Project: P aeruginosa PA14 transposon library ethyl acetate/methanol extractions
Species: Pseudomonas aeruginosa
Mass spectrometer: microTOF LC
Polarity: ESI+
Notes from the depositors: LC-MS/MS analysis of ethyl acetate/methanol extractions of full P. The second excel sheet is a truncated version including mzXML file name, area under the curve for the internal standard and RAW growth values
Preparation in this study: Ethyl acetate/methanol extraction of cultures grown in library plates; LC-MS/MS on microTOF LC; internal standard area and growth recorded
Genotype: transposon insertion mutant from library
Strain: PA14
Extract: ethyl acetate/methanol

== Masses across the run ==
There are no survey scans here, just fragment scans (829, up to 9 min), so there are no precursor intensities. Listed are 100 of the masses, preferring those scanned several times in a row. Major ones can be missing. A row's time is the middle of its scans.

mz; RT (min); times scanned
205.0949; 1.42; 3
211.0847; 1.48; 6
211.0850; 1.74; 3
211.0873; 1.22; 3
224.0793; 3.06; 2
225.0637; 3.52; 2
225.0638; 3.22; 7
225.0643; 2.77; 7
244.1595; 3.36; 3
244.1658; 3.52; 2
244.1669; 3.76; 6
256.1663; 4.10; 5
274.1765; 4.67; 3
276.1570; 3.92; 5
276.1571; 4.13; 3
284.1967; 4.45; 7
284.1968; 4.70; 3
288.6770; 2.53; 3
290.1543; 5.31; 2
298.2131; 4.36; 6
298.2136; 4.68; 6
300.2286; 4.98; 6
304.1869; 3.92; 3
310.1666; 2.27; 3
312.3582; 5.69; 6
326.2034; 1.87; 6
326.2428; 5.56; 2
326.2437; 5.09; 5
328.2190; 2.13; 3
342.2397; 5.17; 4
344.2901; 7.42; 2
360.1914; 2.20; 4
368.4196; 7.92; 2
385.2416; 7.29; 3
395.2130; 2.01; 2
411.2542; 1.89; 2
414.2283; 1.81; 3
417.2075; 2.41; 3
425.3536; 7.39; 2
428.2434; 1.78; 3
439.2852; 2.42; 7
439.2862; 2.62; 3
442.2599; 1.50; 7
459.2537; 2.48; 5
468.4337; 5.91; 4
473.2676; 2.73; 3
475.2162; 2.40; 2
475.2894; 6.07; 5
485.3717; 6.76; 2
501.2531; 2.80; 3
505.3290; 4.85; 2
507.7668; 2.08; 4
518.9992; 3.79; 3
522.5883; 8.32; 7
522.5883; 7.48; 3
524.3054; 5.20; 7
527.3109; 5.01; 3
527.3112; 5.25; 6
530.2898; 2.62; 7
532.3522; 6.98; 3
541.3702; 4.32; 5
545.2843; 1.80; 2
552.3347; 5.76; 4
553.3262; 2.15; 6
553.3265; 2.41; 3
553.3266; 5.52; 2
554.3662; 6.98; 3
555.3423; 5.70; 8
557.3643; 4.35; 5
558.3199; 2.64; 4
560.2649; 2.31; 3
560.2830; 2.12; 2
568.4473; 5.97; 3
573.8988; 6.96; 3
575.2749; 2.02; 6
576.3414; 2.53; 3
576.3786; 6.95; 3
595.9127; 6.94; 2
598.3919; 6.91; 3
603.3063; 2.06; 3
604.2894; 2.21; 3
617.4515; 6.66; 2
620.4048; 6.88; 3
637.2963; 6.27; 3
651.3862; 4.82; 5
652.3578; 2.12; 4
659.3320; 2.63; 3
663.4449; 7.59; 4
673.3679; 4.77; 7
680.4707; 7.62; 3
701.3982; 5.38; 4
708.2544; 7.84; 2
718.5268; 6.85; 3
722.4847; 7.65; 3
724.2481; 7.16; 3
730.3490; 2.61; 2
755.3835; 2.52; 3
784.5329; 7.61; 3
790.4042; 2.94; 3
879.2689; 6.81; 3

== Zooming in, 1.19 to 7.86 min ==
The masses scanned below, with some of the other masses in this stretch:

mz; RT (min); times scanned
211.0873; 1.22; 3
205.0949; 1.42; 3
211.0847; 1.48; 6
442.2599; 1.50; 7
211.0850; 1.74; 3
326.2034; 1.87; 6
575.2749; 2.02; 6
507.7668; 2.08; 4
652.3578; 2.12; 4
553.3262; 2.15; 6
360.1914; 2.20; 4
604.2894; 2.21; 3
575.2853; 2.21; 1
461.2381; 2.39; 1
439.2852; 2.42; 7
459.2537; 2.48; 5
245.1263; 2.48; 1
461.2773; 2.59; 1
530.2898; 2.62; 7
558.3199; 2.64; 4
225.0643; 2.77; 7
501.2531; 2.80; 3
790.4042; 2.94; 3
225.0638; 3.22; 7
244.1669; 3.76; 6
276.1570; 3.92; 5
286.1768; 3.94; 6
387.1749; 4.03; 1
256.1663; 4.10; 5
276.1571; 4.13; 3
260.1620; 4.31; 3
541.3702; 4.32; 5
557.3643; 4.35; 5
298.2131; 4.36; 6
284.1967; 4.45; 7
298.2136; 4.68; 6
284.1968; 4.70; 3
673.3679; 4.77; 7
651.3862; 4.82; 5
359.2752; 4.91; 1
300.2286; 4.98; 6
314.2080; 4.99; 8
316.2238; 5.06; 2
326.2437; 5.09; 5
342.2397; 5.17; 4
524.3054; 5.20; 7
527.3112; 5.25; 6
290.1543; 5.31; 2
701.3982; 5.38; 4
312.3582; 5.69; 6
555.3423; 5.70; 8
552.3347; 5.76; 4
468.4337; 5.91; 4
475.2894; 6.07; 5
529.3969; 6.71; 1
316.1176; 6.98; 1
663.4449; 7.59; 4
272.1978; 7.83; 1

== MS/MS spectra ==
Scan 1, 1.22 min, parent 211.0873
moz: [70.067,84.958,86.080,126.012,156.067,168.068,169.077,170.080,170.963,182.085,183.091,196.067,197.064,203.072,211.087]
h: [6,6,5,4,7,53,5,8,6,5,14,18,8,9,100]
Likely Pyocyanin, C[n+]1c2ccccc2nc2c([O-])cccc21 (C13H10N2O, [M+H]+). Estimated probability 0.85. Class: Diazanaphthalenes.
Chance of each structure for C13H10N2O [M+H]+: Pyocyanin, C[n+]1c2ccccc2nc2c([O-])cccc21 (0.85) | other (0.15)
Peaks: 169.077 C11H9N2+ | 183.091 C12H11N2+ | 211.087 precursor

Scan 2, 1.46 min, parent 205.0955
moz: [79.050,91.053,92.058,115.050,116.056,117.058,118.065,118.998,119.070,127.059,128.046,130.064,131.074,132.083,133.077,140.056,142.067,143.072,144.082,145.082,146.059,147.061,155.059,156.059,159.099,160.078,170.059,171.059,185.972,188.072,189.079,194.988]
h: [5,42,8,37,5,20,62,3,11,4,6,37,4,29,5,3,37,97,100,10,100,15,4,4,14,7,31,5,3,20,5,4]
Likely Tryptophan, NC(Cc1c[nH]c2ccccc12)C(=O)O (C11H12N2O2, [M+H]+). Estimated probability 0.71. Class: Indoles and derivatives.
Chance of each structure for C11H12N2O2 [M+H]+: Tryptophan, NC(Cc1c[nH]c2ccccc12)C(=O)O (0.71) | other (0.29)
Peaks: 91.053 C7H7+ | 115.050 C4H7N2O2+ | 118.065 C8H8N+ from *c1c[nH]c2ccccc12 | 130.064 C9H8N+ indolylmethyl (quinolinium) | 133.077 C8H9N2+ | 144.082 C10H10N+ | 146.059 C9H8NO+ | 155.059 C10H7N2+ | 170.059 C11H8NO+ | 188.072 C11H10NO2+

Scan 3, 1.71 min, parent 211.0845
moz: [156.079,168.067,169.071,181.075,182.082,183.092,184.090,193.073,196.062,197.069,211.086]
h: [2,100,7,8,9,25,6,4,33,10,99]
Likely Pyocyanin, C[n+]1c2ccccc2nc2c([O-])cccc21 (C13H10N2O, [M+H]+). Estimated probability 0.89. Class: Diazanaphthalenes.
Chance of each structure for C13H10N2O [M+H]+: Pyocyanin, C[n+]1c2ccccc2nc2c([O-])cccc21 (0.89) | other (0.11)
Peaks: 181.075 C12H9N2+ | 183.092 C12H11N2+ | 197.069 C12H9N2O+ | 211.086 precursor

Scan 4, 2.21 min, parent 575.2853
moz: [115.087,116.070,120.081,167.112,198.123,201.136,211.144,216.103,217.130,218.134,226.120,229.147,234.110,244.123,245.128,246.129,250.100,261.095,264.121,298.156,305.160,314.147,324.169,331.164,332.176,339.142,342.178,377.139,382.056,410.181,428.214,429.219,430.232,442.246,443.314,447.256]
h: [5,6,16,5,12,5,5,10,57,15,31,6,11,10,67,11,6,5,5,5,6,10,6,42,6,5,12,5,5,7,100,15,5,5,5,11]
Likely NC(=O)CCC(NC(=O)C1CCCN1C(=O)C1CCCN1C(=O)C(N)Cc1ccccc1)C(=O)NC(CO)C(=O)O or a close isomer (C27H38N6O8, [M+H]+). Estimated probability 0.73. Class: Polypeptides.
Peaks: 115.087 C5H11N2O+ | 116.070 C5H10NO2+ | 120.081 C8H10N+ | 167.112 C4H15N4O3+ | 198.123 C9H16N3O2+ | 211.144 C11H19N2O2+ | 216.103 C13H14NO2+ | 217.130 C8H17N4O3+ | 229.147 C13H17N4+ | 244.123 C5H18N5O6+ | 245.128 C14H17N2O2+ | 250.100 C15H12N3O+ | 443.314 C24H39N6O2+

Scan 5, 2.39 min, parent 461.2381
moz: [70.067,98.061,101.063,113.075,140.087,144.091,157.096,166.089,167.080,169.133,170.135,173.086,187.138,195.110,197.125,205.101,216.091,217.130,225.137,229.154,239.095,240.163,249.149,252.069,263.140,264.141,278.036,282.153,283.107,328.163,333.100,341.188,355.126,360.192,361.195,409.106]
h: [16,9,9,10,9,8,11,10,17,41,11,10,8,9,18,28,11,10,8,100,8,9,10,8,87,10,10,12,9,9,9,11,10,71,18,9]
Ion formula probably C21H34N4NaO6+. Another ion of the same compound would help confirm this. Estimated probability 0.86.
Peaks: 70.067 C4H8N+ | 98.061 C5H8NO+ | 239.095 C13H11N4O+ | 249.149 C15H21O3+ | 278.036 C9H9N3NaO6+ | 341.188 C20H25N2O3+

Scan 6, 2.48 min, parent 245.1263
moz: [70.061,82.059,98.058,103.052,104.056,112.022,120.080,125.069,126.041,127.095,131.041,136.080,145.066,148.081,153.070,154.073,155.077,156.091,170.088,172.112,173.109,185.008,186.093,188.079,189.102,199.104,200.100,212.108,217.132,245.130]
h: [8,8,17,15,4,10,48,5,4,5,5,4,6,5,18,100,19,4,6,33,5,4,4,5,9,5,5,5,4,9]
Likely cyclo(L-Phe-D-Pro), O=C1NC(Cc2ccccc2)C(=O)N2CCCC12 or a close isomer (C14H16N2O2, [M+H]+). Estimated probability 0.80. Class: Carboxylic acids and derivatives.
Peaks: 120.080 C8H10N+ | 125.069 C6H9N2O+ | 145.066 C10H9O+ | 153.070 C12H9+ | 172.112 C12H14N+ | 173.109 C11H13N2+ | 186.093 C12H12NO+ | 189.102 C11H13N2O+ | 245.130 precursor

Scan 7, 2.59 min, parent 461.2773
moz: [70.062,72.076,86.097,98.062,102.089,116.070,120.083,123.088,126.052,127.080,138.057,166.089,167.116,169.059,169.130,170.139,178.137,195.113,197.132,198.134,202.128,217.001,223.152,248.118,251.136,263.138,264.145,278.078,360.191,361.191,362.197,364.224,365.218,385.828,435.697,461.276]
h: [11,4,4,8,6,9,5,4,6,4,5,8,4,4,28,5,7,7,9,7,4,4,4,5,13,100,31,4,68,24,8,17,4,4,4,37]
Likely formula C22H38N4O5 ([M+Na]+, ion C22H38N4NaO5+). Estimated probability 0.89. Class: Polypeptides. Another ion of the same compound would help confirm this.
Peaks: 116.070 C5H10NO2+ | 169.130 C7H18N2NaO+ | 461.276 precursor

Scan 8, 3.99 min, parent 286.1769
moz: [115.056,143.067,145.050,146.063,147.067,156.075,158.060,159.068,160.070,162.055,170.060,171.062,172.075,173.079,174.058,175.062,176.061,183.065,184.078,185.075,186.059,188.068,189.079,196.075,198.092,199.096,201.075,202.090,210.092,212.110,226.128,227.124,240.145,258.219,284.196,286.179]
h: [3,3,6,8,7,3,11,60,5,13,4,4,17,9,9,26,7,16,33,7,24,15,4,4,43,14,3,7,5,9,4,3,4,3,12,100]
[M+H]+ of C18H23NO2; best candidate, uncertain: 1-hydroxy-2-(non-1-en-1-yl)quinolin-4-one, CCCCCCCC=Cc1cc(=O)c2ccccc2n1O. Estimated probability 0.55. Class: Quinolines and derivatives.
Chance of each structure for C18H23NO2 [M+H]+: 1-hydroxy-2-(non-1-en-1-yl)quinolin-4-one, CCCCCCCC=Cc1cc(=O)c2ccccc2n1O (0.55) | CCCCCC=CCc1c(C)c(O)c2ccccc2[n+]1[O-] (0.13) | other (0.32)
Peaks: 115.056 C9H7+ | 158.060 C10H8NO+ | 162.055 C9H8NO2+ | 170.060 C11H8NO+ | 172.075 C11H10NO+ | 184.078 C12H10NO+ | 198.092 C13H12NO+ | 286.179 precursor

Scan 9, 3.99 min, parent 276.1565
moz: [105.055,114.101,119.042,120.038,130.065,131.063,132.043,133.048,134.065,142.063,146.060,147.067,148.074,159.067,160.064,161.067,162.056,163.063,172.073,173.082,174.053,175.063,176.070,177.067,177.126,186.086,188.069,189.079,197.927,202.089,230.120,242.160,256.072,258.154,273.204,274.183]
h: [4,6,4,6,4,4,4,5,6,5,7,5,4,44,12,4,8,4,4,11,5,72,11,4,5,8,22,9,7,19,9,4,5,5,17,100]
Ion formula C16H22NO3+; adduct and structure open. Estimated probability 0.99. Class: Quinolines and derivatives.
Peaks: 105.055 C4H9O3+ | 146.060 C9H8NO+ | 162.056 C9H8NO2+ | 174.053 C10H8NO2+ | 176.070 C10H10NO2+ | 177.126 C12H17O+ | 188.069 C11H10NO2+ | 202.089 C12H12NO2+

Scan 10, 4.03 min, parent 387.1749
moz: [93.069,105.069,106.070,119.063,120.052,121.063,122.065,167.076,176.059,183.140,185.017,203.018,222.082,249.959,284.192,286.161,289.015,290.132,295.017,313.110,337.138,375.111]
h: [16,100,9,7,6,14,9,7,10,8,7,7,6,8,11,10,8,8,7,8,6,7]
Ion formula probably C21H27N2O3S+. Estimated probability 0.56.
Peaks: 93.069 C7H9+ | 105.069 C8H9+ | 119.063 C4H11N2S+ | 121.063 C8H9O+ | 122.065 C4H12NOS+ | 203.018 C11H7O2S+ | 337.138 C20H21N2OS+

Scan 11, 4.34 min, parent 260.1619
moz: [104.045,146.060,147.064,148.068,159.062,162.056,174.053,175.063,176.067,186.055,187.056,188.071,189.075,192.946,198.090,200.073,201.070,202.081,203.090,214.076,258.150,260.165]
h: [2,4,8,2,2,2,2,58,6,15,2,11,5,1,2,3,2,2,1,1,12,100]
Likely formula C16H21NO2 ([M+H]+, ion C16H22NO2+). Estimated probability 0.78.
Chance of each structure for C16H21NO2 [M+H]+: 2-heptyl-3-hydroxy-4(1H)-Quinolone, CCCCCCCc1nc2ccccc2c(O)c1O (0.18) | other (0.82)
Peaks: 146.060 C9H8NO+ | 188.071 C11H10NO2+ | 260.165 precursor

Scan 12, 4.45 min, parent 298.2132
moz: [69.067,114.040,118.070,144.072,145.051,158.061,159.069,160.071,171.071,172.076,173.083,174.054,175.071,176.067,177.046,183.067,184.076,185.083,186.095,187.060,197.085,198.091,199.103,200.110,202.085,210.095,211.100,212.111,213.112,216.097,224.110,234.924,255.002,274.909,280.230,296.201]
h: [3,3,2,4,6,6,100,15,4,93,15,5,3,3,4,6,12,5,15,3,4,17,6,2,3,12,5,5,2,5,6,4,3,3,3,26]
Tentatively CCCCCCCCC=CCc1cc(=O)c2ccccc2[nH]1 or a related isomer (C20H27NO, [M+H]+). Estimated probability 0.51. Class: Quinolines and derivatives.
Peaks: 158.061 C10H8NO+ | 172.076 C11H10NO+ | 184.076 C12H10NO+ | 198.091 C13H12NO+

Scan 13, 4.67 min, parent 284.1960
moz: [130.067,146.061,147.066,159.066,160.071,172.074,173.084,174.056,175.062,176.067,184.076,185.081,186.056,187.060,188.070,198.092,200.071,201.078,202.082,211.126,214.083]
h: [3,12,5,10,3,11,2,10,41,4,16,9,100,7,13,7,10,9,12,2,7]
Reads as calcium adduct ion (CaC13H30N3O+). Estimated probability 0.91.

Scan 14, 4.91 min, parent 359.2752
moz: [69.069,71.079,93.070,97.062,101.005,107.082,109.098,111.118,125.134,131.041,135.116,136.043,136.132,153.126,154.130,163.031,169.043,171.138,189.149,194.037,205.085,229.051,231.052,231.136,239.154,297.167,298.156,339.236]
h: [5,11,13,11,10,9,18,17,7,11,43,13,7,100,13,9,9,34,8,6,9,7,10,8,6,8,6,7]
Ion formula probably C20H39O5+. Estimated probability 0.53.
Peaks: 69.069 C5H9+ | 93.070 C7H9+ | 111.118 C8H15+ | 125.134 C9H17+ | 135.116 C10H15+ | 153.126 C10H17O+ | 171.138 C10H19O2+ | 189.149 C10H21O3+

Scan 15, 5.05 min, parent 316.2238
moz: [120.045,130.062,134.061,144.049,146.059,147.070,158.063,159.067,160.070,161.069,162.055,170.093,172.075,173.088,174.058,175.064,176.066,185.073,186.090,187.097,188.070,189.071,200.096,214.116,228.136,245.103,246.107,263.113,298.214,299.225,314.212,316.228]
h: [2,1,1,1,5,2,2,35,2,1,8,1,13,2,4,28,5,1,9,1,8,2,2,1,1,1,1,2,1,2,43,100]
Likely formula C20H29NO2 ([M+H]+, ion C20H30NO2+). Estimated probability 0.97. Class: Quinolines and derivatives.
Chance of each structure for C20H29NO2 [M+H]+: 1-hydroxy-2-undecylquinolin-4-one, CCCCCCCCCCCc1cc(=O)c2ccccc2n1O (0.50) | 3-hydroxy-2-undecyl-1H-quinolin-4-one, CCCCCCCCCCCc1[nH]c2ccccc2c(=O)c1O (0.07) | 2-decyl-1-hydroxy-3-methylquinolin-4-one, CCCCCCCCCCc1c(C)c(=O)c2ccccc2n1O (0.04) | other (0.39)
Peaks: 120.045 C7H6NO+ | 146.059 C9H8NO+ | 162.055 C9H8NO2+ | 172.075 C11H10NO+ | 186.090 C12H12NO+ | 188.070 C11H10NO2+ | 316.228 precursor

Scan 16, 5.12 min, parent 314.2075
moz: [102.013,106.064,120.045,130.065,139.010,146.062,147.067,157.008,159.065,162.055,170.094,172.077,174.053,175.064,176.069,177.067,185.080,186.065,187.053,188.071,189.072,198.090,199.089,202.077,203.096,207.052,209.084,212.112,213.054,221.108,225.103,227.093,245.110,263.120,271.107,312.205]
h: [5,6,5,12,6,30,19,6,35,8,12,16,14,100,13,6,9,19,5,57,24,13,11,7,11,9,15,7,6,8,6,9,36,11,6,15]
Reads as magnesium adduct ion (MgC16H33NOCl+). Estimated probability 0.64.

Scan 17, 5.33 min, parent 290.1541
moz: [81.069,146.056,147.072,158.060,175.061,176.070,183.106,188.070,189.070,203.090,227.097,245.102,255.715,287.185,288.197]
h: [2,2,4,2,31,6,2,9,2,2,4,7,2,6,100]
Reads as calcium adduct ion (CaC13H29NOCl+). Estimated probability 0.60.

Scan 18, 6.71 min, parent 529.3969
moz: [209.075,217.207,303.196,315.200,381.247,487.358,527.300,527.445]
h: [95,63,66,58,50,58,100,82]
Ion formula probably C32H53N2O4+.

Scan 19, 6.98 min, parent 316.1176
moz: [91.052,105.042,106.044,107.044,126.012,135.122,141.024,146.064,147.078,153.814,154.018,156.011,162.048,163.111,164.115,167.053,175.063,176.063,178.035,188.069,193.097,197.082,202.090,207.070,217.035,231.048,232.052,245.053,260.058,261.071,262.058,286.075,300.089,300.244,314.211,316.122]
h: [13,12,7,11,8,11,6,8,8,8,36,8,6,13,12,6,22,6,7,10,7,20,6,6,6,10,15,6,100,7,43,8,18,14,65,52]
[M+H]+ of C17H18ClN3O; best candidate, uncertain: Bumetrizole, Cc1cc(-n2nc3ccc(Cl)cc3n2)c(O)c(C(C)(C)C)c1. Estimated probability 0.56.
Chance of each structure for C17H18ClN3O [M+H]+: Bumetrizole, Cc1cc(-n2nc3ccc(Cl)cc3n2)c(O)c(C(C)(C)C)c1 (0.56) | other (0.44)
Peaks: 126.012 C6H5ClN+ | 154.018 C6H5ClN3+ | 163.111 C11H15O+ | 175.063 C7H12ClN2O+ | 197.082 C10H14ClN2+ | 207.070 C11H12ClN2+ | 232.052 C13H11ClNO+ | 260.058 C13H11ClN3O+ | 286.075 C15H13ClN3O+ | 300.089 C16H15ClN3O+ | 316.122 precursor

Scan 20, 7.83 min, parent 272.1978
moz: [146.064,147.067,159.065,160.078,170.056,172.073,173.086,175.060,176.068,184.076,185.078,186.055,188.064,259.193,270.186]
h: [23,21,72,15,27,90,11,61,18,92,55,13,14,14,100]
Reads as magnesium adduct ion (MgC13H27N3Na+). A better scan would help confirm this. Estimated probability 0.56.

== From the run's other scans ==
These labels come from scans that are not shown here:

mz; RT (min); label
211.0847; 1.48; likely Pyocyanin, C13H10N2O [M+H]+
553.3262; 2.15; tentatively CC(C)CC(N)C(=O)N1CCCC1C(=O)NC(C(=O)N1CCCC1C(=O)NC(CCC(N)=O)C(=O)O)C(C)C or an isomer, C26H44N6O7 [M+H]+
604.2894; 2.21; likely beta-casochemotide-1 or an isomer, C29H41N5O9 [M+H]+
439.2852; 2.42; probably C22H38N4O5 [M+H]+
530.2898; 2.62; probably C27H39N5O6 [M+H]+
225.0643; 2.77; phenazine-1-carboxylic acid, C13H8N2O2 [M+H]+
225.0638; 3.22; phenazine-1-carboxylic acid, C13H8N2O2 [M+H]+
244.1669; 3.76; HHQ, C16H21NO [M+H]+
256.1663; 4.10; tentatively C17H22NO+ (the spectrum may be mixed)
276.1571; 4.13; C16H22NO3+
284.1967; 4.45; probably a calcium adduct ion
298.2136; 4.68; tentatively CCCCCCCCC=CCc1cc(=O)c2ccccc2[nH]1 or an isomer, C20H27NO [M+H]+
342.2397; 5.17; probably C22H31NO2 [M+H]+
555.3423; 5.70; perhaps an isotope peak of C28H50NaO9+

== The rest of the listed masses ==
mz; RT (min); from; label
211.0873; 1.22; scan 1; likely Pyocyanin, C13H10N2O [M+H]+
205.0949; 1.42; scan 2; likely Tryptophan, C11H12N2O2 [M+H]+
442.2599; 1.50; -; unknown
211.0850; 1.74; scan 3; likely Pyocyanin, C13H10N2O [M+H]+
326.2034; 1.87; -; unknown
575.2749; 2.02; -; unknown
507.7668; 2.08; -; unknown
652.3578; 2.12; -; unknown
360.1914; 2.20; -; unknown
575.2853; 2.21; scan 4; likely NC(=O)CCC(NC(=O)C1CCCN1C(=O)C1CCCN1C(=O)C(N)Cc1ccccc1)C(=O)NC(CO)C(=O)O or an isomer, C27H38N6O8 [M+H]+
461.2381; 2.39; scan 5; tentatively C21H34N4NaO6+
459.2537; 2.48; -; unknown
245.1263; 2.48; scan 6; likely cyclo(L-Phe-D-Pro) or an isomer, C14H16N2O2 [M+H]+
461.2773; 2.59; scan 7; probably C22H38N4O5 [M+Na]+
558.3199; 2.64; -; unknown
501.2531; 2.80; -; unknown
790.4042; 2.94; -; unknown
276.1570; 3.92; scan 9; C16H22NO3+
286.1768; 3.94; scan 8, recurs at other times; tentatively 1-hydroxy-2-(non-1-en-1-yl)quinolin-4-one, C18H23NO2 [M+H]+ (perhaps background, or a peak's tail)
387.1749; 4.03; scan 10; tentatively C21H27N2O3S+
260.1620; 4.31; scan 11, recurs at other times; probably C16H21NO2 [M+H]+ (perhaps background, or a peak's tail)
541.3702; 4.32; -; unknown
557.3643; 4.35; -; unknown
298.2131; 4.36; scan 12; tentatively CCCCCCCCC=CCc1cc(=O)c2ccccc2[nH]1 or an isomer, C20H27NO [M+H]+
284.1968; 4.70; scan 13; probably a calcium adduct ion
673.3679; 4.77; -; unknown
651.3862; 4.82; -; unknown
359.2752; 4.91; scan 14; tentatively C20H39O5+
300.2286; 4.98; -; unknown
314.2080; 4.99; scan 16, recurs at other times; probably a magnesium adduct ion (perhaps background, or a peak's tail)
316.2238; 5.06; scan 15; probably C20H29NO2 [M+H]+
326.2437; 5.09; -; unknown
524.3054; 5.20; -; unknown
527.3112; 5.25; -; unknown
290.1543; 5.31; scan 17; probably a calcium adduct ion
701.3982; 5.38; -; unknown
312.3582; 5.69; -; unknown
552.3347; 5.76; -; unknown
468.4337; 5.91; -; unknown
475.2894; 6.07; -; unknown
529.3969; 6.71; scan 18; tentatively C32H53N2O4+
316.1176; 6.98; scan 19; tentatively Bumetrizole, C17H18ClN3O [M+H]+, usually a lab contaminant
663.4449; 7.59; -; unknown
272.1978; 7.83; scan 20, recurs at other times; probably a magnesium adduct ion (perhaps background, or a peak's tail)